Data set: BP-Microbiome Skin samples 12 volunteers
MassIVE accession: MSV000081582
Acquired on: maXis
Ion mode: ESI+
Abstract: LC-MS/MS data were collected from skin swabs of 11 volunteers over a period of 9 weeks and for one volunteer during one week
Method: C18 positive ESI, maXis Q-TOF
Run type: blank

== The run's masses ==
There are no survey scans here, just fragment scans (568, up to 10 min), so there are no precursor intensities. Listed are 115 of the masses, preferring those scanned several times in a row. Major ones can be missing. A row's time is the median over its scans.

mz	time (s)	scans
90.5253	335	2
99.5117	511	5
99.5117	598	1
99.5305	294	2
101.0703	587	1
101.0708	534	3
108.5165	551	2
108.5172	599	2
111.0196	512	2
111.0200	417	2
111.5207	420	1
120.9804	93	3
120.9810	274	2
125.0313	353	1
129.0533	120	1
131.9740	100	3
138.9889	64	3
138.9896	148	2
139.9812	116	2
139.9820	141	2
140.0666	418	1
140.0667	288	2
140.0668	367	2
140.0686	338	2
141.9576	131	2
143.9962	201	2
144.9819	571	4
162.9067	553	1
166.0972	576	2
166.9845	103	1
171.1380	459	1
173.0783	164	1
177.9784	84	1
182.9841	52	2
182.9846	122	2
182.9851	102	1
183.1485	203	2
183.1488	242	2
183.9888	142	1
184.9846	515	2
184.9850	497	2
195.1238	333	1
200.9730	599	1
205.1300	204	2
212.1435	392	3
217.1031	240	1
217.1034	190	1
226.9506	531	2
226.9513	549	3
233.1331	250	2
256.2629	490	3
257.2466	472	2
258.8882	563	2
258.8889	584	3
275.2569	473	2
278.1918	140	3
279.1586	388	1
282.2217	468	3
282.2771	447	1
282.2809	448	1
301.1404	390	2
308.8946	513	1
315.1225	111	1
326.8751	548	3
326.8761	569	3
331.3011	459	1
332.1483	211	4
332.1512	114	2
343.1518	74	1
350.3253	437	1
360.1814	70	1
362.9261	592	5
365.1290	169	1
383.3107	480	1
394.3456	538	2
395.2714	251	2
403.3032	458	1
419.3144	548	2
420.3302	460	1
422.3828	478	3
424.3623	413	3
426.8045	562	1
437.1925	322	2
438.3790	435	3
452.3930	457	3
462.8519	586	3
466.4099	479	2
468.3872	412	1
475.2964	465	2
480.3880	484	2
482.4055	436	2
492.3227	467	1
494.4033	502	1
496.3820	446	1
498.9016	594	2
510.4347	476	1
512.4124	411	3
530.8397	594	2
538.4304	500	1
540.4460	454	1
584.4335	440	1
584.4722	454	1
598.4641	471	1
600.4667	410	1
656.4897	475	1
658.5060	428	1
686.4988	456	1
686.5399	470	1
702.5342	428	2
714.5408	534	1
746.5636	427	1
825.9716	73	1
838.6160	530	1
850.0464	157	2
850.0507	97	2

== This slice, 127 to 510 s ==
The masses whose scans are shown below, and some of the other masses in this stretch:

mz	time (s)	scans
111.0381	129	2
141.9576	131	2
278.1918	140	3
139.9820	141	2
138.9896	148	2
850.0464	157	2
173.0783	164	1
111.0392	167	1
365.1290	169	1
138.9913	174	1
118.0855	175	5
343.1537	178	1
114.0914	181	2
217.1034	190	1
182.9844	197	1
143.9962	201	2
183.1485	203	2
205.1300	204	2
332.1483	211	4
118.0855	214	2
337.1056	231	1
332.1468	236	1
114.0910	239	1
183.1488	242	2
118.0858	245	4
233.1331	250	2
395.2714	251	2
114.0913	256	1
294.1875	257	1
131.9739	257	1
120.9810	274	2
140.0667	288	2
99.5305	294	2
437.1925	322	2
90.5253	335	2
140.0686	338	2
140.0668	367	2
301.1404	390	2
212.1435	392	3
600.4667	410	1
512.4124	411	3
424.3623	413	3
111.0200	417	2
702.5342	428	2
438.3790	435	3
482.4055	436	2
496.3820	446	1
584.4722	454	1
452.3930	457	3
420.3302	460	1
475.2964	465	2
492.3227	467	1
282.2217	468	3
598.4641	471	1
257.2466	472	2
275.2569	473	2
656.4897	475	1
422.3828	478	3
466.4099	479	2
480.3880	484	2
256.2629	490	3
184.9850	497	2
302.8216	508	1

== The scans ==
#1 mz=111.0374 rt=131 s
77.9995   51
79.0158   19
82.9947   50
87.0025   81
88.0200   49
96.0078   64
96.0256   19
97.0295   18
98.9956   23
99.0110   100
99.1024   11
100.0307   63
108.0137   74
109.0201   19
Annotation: No confident formula. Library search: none.

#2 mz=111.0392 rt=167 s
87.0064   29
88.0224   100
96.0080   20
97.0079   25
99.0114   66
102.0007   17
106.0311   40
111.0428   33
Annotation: No confident formula. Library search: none.

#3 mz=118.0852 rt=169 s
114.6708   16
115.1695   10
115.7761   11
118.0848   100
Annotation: Tentative composition C5H12NO2+. A better scan would help confirm this.

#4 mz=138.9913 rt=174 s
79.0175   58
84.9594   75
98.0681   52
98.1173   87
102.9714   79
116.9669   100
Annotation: Likely inorganic or metal-containing ion. A better scan would help confirm this.

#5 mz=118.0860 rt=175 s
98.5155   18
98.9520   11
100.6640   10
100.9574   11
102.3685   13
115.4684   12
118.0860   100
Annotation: Tentative composition C5H12NO2+. A better scan would help confirm this.

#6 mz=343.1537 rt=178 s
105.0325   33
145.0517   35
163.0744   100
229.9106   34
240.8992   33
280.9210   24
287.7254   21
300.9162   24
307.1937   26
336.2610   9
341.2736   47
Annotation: [M+H]+ of C20H22O5, probably Di(propylene glycol) dibenzoate, CC(COCC(C)OC(=O)c1ccccc1)OC(=O)c1ccccc1. Some main peaks are unassigned, so the spectrum may be mixed.

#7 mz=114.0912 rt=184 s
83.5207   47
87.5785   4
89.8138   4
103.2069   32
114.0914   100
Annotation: Tentative composition C6H12NO+. A better scan would help confirm this.

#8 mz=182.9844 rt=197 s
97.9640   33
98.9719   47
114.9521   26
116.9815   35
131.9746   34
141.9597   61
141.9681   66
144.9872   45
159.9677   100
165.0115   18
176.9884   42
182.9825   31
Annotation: Likely inorganic or metal-containing ion. A better scan would help confirm this.

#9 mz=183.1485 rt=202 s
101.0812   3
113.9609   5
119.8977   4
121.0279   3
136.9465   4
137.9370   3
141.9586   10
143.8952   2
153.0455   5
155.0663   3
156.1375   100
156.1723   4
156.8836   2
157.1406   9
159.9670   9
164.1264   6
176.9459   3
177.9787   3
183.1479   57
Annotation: C10H19N2O+; most likely C10H18N2O as [M+H]+. No structure assigned. A better scan would help confirm this.
Peak assignments:
156.1375 = C9H18NO+ (HCN lost)
183.1479 = precursor

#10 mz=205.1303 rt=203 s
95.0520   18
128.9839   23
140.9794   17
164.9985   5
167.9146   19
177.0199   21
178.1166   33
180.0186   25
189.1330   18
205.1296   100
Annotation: Elutes with scan 9, and the two masses fit one molecule, C10H18N2O, as [M+H]+ there and [M+Na]+ here. The ion is then C10H18N2NaO+.

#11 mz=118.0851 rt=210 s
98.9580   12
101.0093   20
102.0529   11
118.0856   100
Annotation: Composition C5H12NO2+; not identified further. A better scan would help confirm this.

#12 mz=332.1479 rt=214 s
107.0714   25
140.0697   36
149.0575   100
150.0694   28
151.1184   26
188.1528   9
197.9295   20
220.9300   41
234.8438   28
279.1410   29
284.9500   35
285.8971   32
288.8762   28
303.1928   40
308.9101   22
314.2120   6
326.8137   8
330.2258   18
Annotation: Tentative composition C18H22NO5+. A better scan would help confirm this. Some main peaks are unassigned, so the spectrum may be mixed.

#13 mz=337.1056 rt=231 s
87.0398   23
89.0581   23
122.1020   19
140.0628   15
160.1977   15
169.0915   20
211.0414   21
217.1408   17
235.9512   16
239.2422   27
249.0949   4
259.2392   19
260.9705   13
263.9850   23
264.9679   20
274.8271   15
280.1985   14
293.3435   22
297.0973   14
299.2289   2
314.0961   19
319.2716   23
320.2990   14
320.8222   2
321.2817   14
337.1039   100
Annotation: Tentative composition C18H18NaO5+. This ion alone may not settle the call. Some main peaks are unassigned, so the spectrum may be mixed.

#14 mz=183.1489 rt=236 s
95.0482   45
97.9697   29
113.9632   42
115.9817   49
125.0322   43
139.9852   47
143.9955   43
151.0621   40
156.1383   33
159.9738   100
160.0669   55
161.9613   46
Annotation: Tentative composition C10H19N2O+. A better scan would help confirm this. Some main peaks are unassigned, so the spectrum may be mixed.

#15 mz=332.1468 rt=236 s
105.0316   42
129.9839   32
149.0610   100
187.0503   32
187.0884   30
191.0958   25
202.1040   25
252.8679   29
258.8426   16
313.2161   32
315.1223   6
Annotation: Tentative composition C18H22NO5+. A better scan would help confirm this. Some main peaks are unassigned, so the spectrum may be mixed.

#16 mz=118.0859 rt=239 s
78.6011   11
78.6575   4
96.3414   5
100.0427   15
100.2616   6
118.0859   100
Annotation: Composition C5H12NO2+; not identified further. A better scan would help confirm this.

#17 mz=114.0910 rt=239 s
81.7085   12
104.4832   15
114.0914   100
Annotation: Tentative composition C6H12NO+. A better scan would help confirm this.

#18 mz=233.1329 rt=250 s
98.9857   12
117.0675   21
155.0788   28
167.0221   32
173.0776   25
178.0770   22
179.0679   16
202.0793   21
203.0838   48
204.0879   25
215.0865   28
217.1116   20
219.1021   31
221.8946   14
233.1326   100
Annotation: Tentative composition C18H17+. A better scan would help confirm this. Some main peaks are unassigned, so the spectrum may be mixed.

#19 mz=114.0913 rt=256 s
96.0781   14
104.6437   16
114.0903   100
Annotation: Composition C6H12NO+; not identified further. A better scan would help confirm this.

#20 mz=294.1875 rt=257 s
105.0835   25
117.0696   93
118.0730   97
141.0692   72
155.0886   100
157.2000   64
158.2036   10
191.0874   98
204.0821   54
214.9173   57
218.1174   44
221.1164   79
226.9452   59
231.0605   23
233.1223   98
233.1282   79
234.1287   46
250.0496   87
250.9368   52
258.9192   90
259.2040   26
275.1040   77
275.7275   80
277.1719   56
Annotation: Tentative composition C20H24NO+. A better scan would help confirm this. Some main peaks are unassigned, so the spectrum may be mixed.

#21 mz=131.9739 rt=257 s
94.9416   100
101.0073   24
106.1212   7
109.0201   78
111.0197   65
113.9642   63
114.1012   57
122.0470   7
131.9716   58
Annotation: Precursor loses H2O to 113.9642. No confident formula. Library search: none.

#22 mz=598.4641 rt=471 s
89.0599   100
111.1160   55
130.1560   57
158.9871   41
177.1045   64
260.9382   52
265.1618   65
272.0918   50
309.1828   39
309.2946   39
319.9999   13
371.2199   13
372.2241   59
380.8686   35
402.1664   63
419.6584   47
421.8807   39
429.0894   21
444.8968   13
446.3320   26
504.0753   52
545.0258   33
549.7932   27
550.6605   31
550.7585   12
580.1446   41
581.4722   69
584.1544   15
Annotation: No confident formula. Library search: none.

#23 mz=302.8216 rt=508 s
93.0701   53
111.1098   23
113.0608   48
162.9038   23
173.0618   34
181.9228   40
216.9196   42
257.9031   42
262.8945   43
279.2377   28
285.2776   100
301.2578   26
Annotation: No confident formula. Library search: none.

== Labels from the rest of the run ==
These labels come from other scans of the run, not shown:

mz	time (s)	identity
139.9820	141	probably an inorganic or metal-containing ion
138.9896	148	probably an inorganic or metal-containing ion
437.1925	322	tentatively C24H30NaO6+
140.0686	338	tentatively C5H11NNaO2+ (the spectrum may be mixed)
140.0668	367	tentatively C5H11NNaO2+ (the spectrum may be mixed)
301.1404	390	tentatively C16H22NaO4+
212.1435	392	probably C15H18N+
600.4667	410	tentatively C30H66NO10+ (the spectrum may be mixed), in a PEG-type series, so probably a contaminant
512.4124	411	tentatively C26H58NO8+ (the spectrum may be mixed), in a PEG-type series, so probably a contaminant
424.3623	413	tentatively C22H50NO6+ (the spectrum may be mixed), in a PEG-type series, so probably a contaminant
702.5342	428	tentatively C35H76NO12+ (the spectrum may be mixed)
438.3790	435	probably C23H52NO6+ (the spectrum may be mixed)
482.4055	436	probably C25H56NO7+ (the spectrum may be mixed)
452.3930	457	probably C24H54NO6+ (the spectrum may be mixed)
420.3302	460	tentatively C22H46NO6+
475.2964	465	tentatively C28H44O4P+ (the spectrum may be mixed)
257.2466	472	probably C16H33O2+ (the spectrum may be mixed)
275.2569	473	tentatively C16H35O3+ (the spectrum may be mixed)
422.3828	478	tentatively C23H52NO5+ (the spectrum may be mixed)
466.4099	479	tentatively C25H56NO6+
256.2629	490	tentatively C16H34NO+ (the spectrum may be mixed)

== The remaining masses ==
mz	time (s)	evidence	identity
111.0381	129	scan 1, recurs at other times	no label (perhaps background, or a peak's tail)
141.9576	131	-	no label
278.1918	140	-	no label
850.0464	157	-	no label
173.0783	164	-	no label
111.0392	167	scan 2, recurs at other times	no label (perhaps background, or a peak's tail)
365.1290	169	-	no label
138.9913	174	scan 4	probably an inorganic or metal-containing ion
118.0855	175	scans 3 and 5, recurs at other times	tentatively C5H12NO2+ (perhaps background, or a peak's tail)
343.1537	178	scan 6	likely Di(propylene glycol) dibenzoate, C20H22O5 [M+H]+ (the spectrum may be mixed), usually a lab contaminant
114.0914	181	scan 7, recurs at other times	tentatively C6H12NO+ (perhaps background, or a peak's tail)
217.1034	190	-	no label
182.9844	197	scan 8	probably an inorganic or metal-containing ion
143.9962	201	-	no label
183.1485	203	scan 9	probably C10H18N2O [M+H]+
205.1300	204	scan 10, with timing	probably [M+Na]+ of the molecule that gives 183.1485 (C10H18N2O)
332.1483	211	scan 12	tentatively C18H22NO5+ (the spectrum may be mixed)
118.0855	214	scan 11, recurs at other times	probably C5H12NO2+ (perhaps background, or a peak's tail)
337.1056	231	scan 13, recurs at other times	tentatively C18H18NaO5+ (the spectrum may be mixed) (perhaps background, or a peak's tail)
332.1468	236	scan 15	tentatively C18H22NO5+ (the spectrum may be mixed)
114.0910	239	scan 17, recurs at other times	tentatively C6H12NO+ (perhaps background, or a peak's tail)
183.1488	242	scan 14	tentatively C10H19N2O+ (the spectrum may be mixed)
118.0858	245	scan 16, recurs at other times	probably C5H12NO2+ (perhaps background, or a peak's tail)
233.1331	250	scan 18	tentatively C18H17+ (the spectrum may be mixed)
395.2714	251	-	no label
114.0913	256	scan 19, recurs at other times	probably C6H12NO+ (perhaps background, or a peak's tail)
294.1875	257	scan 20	tentatively C20H24NO+ (the spectrum may be mixed)
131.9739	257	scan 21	no label
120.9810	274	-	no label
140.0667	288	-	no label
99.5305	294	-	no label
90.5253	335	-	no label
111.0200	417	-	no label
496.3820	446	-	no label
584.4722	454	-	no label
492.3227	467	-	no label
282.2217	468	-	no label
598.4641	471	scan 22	no label
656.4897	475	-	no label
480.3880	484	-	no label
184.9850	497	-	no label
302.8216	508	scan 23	no label

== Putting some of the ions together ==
- At 203 s, 2 masses probably come from one molecule, C10H18N2O: 183.1485 [M+H]+ and 205.1300 [M+Na]+.